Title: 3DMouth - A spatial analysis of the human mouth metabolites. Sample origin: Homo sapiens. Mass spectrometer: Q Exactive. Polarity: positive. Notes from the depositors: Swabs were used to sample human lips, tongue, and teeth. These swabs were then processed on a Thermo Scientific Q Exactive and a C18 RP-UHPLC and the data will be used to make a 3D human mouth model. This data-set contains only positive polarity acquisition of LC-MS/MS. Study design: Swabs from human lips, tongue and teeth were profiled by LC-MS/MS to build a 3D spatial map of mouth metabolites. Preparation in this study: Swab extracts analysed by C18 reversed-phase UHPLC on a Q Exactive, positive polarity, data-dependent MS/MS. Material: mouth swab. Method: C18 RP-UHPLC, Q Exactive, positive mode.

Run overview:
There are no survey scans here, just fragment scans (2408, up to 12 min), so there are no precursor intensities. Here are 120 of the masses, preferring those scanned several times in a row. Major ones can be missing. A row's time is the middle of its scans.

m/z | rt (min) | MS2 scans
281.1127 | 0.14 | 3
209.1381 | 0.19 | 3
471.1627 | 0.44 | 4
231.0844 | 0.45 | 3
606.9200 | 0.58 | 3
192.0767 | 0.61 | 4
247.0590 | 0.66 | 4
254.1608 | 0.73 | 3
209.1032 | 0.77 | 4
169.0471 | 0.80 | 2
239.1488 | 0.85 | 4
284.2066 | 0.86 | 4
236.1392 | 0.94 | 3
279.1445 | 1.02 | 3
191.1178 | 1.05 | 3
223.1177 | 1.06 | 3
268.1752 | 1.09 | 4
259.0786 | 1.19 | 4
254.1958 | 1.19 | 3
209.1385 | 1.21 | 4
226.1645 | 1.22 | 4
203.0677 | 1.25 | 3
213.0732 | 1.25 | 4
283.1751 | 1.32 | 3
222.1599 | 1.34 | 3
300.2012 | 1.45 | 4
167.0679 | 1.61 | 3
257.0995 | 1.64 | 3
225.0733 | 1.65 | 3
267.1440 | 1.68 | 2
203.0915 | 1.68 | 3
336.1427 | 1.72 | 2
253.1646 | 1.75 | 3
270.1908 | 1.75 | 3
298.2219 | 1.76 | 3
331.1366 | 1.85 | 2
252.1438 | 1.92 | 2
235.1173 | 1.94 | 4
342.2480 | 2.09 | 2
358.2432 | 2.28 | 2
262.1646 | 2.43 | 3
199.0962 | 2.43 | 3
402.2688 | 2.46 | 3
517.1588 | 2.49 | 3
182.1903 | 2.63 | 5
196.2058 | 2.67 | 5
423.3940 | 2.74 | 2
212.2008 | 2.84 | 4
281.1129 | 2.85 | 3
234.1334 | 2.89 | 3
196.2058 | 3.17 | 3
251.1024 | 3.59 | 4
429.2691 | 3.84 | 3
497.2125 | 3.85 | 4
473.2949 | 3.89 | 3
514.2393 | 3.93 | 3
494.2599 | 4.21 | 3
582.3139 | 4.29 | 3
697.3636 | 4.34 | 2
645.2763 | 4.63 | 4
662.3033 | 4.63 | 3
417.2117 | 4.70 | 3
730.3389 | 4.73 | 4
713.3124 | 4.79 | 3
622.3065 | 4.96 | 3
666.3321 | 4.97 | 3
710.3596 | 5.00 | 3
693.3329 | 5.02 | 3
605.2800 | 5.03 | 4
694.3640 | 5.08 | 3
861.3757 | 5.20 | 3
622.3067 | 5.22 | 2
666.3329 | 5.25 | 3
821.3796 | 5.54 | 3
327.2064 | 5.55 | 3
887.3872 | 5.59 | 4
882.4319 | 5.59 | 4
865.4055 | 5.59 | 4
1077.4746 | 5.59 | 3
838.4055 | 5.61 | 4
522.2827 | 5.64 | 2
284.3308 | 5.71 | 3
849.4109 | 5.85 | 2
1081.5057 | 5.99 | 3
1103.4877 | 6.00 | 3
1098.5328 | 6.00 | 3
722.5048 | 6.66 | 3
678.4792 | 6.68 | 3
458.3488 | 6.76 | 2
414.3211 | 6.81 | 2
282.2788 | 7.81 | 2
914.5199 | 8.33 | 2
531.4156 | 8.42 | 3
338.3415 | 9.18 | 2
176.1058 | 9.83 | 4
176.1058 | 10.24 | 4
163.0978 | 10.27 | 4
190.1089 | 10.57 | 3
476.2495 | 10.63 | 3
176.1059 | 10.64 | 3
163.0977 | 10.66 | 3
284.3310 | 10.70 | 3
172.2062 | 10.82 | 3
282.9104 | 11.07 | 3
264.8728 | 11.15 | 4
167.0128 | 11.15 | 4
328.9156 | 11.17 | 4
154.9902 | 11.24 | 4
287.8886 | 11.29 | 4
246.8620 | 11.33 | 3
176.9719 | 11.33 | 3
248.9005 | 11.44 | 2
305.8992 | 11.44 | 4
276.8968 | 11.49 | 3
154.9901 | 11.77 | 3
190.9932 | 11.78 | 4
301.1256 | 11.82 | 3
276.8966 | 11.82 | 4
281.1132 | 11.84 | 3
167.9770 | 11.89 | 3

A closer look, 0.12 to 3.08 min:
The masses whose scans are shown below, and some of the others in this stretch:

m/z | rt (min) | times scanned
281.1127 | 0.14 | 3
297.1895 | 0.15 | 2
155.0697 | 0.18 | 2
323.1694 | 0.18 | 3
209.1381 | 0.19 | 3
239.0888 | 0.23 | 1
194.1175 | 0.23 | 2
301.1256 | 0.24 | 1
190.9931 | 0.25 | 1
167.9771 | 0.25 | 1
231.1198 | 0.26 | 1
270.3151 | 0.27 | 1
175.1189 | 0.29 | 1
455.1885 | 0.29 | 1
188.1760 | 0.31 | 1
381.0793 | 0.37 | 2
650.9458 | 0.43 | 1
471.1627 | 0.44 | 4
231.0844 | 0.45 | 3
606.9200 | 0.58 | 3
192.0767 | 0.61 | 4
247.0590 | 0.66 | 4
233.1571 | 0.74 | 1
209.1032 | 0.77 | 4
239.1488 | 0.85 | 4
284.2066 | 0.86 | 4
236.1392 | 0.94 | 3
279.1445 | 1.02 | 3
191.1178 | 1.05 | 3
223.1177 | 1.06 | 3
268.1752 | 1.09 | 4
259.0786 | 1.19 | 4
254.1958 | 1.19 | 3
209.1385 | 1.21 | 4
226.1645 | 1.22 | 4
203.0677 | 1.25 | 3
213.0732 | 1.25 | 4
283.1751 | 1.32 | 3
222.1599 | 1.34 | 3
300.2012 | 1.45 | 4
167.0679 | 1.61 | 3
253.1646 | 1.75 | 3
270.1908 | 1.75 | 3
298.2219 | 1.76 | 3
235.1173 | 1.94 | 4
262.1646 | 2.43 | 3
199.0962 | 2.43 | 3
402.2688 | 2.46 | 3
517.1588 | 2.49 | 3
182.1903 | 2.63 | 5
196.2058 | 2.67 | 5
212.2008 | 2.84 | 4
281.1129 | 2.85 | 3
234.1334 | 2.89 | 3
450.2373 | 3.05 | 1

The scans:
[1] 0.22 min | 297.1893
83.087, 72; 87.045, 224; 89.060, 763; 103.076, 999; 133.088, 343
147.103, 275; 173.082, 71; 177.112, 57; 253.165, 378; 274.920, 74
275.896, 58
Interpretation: Ion C13H29O7+, likely [M+H]+ of C13H28O7; structure open. A better scan would help confirm this. (p = 0.73).
Fragment ions: m/z 83.087 C6H11+; m/z 87.045 C4H7O2+; m/z 89.060 C4H9O2+; m/z 103.076 C5H11O2+; m/z 147.103 C7H15O3+; m/z 177.112 C8H17O4+; m/z 253.165 C11H25O6+ loss of C2H4O
Chance of each structure for C13H28O7 [M+H]+: 40% hexaethylene glycol monomethyl ether, COCCOCCOCCOCCOCCOCCO; 60% something else

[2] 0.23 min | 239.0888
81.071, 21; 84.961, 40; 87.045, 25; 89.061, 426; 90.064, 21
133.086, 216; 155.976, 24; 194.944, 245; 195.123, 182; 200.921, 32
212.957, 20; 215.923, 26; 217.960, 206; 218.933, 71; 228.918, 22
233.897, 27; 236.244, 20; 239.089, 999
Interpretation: The ion is C10H16NaO5+. This ion alone may not settle the call.

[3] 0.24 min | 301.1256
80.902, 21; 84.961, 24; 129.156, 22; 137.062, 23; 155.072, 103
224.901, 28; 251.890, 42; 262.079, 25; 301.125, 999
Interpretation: Best ion formula, uncertain: C12H22NaO7+. A better scan would help confirm this.

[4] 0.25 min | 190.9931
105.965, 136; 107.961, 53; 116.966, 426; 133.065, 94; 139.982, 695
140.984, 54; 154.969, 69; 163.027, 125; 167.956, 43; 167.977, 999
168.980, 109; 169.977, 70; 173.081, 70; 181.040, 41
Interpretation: Reads as inorganic or metal-containing ion. (p = 0.80)

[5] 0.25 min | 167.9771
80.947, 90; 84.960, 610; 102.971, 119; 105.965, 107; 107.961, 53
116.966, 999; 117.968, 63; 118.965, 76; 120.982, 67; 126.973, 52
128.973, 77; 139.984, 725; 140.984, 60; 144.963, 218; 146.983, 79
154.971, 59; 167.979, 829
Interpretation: Reads as inorganic or metal-containing ion. (p = 0.80)

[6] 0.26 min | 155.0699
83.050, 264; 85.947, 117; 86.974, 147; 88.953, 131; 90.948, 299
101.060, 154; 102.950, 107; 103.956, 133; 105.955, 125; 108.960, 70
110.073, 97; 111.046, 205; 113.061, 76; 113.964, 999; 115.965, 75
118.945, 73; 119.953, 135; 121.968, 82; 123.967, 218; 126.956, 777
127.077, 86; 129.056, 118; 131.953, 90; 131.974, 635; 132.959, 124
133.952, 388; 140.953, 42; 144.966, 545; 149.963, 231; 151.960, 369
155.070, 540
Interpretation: The ion is C8H11O3+. May be an in-source fragment. Much of the strong signal is not assigned to this ion.

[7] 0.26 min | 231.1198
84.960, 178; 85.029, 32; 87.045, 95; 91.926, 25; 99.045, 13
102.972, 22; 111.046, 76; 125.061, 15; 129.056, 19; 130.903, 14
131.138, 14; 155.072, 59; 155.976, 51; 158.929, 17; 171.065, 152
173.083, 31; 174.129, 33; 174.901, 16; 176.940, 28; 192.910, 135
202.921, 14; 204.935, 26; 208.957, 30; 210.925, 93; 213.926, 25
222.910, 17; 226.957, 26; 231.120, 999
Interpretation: Best ion formula, uncertain: C9H20NaO5+. A better scan would help confirm this.

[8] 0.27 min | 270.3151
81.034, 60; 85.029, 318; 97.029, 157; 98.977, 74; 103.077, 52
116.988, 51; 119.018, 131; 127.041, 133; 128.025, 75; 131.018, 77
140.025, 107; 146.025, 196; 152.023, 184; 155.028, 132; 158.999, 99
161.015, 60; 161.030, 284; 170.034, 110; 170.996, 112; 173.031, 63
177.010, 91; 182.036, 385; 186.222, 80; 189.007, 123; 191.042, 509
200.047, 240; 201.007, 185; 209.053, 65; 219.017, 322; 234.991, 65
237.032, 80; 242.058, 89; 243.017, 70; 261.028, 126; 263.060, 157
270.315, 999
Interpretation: Best ion formula, uncertain: C18H40N+. A better scan would help confirm this. Much of the strong signal is not assigned to this ion.

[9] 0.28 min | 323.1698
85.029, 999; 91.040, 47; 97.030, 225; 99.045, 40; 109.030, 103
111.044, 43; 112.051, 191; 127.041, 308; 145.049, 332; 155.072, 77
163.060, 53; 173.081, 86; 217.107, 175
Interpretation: Ion C14H27O8+, likely [M+H]+ of C14H26O8; structure open. (p = 0.74).
Fragment ions: m/z 85.029 C4H5O2+; m/z 91.040 C3H7O3+; m/z 97.030 C5H5O2+; m/z 99.045 C5H7O2+; m/z 109.030 C6H5O2+; m/z 111.044 C6H7O2+; m/z 127.041 C6H7O3+; m/z 145.049 C6H9O4+; m/z 163.060 C6H11O5+; m/z 173.081 C8H13O4+; m/z 217.107 C10H17O5+

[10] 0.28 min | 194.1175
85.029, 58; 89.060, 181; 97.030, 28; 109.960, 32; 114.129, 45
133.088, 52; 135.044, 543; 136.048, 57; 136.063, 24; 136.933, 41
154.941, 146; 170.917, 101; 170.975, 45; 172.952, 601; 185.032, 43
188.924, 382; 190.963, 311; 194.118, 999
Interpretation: The ion is C11H16NO2+. A better scan would help confirm this.

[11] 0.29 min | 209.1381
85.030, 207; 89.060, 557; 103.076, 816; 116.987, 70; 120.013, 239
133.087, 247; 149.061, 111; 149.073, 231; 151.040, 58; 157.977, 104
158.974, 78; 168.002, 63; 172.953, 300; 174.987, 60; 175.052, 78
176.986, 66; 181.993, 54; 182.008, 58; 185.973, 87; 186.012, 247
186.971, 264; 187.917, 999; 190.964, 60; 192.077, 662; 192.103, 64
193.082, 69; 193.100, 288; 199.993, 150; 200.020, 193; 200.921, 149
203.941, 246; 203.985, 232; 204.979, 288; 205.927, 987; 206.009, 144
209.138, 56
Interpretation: Best ion formula, uncertain: C9H21O5+. Much of the strong signal is not assigned to this ion.

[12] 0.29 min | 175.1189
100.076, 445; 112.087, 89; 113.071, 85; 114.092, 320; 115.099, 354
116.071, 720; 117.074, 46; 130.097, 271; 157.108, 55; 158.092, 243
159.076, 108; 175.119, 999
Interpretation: [M+H]+ of C6H14N4O2; best candidate, uncertain: Arginine, NC(N)=NCCCC(N)C(=O)O. (p = 0.64).
Fragment ions: m/z 100.076 C5H10NO+ loss of CH5N3O; m/z 112.087 C5H10N3+ loss of CH5NO2; m/z 113.071 C5H9N2O+ loss of CH6N2O; m/z 116.071 C5H10NO2+ loss of CH5N3; m/z 130.097 C5H12N3O+ loss of CH3NO; m/z 157.108 C6H13N4O+ loss of H2O; m/z 158.092 C6H12N3O2+ loss of NH3; m/z 175.119 C6H15N4O2+ precursor
Chance of each structure for C6H14N4O2 [M+H]+: 64% Arginine, NC(N)=NCCCC(N)C(=O)O; 36% something else

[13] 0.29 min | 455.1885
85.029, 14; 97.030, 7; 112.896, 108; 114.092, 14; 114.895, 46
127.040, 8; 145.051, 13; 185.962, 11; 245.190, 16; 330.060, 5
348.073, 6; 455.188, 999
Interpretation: Best ion formula, uncertain: C20H32NaO10+. This ion alone may not settle the call.

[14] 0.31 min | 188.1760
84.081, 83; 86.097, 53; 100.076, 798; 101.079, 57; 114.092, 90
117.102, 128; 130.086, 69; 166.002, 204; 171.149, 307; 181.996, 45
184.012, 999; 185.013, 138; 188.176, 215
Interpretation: The ion is C9H22N3O+.

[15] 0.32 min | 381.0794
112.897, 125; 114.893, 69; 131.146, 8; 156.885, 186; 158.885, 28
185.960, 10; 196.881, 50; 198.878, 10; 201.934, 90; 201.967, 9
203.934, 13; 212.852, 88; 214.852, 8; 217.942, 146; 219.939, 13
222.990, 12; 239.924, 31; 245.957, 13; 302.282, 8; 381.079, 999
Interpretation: Reads as inorganic or metal-containing ion. (p = 0.80)

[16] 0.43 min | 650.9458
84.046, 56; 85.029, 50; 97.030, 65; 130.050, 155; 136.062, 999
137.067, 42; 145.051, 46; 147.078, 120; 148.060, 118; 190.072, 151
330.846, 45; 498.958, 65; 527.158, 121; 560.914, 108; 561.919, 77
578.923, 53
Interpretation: Small ions: 85.029 C4H5O2+, 84.046 C4H6NO+.

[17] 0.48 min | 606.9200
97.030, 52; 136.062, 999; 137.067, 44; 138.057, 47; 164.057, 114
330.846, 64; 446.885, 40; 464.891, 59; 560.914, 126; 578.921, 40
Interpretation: Precursor loses CH2O2 to 560.914. Small ions: 97.030 C5H5O2+.

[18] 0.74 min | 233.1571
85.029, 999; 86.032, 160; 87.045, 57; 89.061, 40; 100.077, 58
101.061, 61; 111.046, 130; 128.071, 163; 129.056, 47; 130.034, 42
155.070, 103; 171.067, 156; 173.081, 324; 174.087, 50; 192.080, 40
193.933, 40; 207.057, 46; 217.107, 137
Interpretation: Best ion formula, uncertain: C11H22NO4+. What was isolated is the M+1 isotope of that ion. (p = 0.58)

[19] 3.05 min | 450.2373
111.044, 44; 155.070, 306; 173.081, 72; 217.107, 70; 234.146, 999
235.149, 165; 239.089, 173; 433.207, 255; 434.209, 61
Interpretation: [M+NH4]+ of C20H32O10; best candidate, uncertain: 1,4,7,14,17,20-hexaoxacyclohexacosane-8,13,21,26-tetrone, O=C1CCCCC(=O)OCCOCCOC(=O)CCCCC(=O)OCCOCCO1. A better scan would help confirm this. (p = 0.56).
Fragment ions: m/z 111.044 C6H7O2+; m/z 173.081 C8H13O4+; m/z 217.107 C10H17O5+; m/z 433.207 C20H33O10+ loss of NH3
Chance of each structure for C20H32O10 [M+NH4]+: 56% 1,4,7,14,17,20-hexaoxacyclohexacosane-8,13,21,26-tetrone, O=C1CCCCC(=O)OCCOCCOC(=O)CCCCC(=O)OCCOCCO1; 44% something else

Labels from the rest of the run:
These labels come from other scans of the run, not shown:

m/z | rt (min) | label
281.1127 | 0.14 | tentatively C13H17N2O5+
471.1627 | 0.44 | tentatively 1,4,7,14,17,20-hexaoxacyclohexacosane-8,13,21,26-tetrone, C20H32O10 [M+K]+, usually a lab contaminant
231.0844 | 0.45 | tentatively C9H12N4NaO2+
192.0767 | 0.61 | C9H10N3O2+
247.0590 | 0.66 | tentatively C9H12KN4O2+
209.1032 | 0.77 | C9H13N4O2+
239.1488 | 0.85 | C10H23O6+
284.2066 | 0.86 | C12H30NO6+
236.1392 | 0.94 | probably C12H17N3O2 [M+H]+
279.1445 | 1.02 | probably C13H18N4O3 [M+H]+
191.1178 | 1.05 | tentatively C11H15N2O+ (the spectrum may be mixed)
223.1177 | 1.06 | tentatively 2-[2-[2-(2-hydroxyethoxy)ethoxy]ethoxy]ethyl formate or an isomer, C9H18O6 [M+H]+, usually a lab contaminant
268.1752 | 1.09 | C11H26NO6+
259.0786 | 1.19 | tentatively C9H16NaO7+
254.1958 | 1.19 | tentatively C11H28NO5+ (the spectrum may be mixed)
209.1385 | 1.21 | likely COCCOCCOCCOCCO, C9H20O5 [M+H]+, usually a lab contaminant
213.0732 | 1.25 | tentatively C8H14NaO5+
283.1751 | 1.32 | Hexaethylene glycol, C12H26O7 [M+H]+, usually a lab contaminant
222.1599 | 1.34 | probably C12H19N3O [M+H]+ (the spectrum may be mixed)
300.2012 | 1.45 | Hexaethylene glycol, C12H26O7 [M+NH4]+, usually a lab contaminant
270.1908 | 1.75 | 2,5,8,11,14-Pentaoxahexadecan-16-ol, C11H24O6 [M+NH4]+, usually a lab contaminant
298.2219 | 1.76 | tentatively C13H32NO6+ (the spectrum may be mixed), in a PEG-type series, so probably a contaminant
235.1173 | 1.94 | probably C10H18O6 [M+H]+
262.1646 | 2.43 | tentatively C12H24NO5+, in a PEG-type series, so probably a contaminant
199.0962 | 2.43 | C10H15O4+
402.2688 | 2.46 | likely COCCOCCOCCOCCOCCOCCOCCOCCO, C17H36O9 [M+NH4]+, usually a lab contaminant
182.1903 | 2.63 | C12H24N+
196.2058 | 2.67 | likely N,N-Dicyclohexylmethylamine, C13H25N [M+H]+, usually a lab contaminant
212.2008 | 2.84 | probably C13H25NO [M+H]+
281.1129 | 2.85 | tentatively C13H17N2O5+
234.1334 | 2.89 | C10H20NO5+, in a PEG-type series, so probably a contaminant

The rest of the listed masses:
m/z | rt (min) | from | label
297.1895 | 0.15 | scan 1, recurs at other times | probably C13H28O7 [M+H]+ (perhaps background, or a peak's tail)
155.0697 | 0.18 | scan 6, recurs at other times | probably C8H11O3+ (the spectrum may be mixed) (perhaps background, or a peak's tail)
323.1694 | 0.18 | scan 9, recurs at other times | probably C14H26O8 [M+H]+ (perhaps background, or a peak's tail)
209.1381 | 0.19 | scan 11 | tentatively C9H21O5+ (the spectrum may be mixed)
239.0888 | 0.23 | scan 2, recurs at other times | probably C10H16NaO5+ (perhaps background, or a peak's tail)
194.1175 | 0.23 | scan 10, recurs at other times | probably C11H16NO2+ (perhaps background, or a peak's tail)
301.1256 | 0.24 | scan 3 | tentatively C12H22NaO7+
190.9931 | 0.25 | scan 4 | probably an inorganic or metal-containing ion
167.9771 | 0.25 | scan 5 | probably an inorganic or metal-containing ion
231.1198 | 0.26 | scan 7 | tentatively C9H20NaO5+
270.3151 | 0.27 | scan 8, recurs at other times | tentatively C18H40N+ (the spectrum may be mixed) (perhaps background, or a peak's tail)
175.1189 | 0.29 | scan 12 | tentatively Arginine, C6H14N4O2 [M+H]+
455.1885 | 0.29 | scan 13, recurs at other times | tentatively C20H32NaO10+ (perhaps background, or a peak's tail)
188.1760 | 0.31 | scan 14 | probably C9H22N3O+
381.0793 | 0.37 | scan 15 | probably an inorganic or metal-containing ion
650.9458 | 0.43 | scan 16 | unknown
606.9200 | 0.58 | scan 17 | unknown
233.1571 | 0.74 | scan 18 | perhaps an isotope peak of C11H22NO4+
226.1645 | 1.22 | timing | probably [M+NH4]+ of the molecule that gives 209.1385 (likely COCCOCCOCCOCCO), usually a lab contaminant
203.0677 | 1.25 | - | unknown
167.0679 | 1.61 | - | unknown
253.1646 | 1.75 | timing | probably [M+H]+ of the molecule that gives 270.1908 (2,5,8,11,14-Pentaoxahexadecan-16-ol), usually a lab contaminant
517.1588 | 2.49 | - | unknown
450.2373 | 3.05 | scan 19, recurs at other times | tentatively 1,4,7,14,17,20-hexaoxacyclohexacosane-8,13,21,26-tetrone, C20H32O10 [M+NH4]+, usually a lab contaminant (perhaps background, or a peak's tail)

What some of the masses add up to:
- At 1.21 min, 2 masses probably come from one molecule, likely COCCOCCOCCOCCO (C9H20O5), usually a lab contaminant: 209.1385 [M+H]+ and 226.1645 [M+NH4]+.
- At 1.75 min, 2 masses probably come from one molecule, 2,5,8,11,14-Pentaoxahexadecan-16-ol (C11H24O6), usually a lab contaminant: 270.1908 [M+NH4]+ and 253.1646 [M+H]+.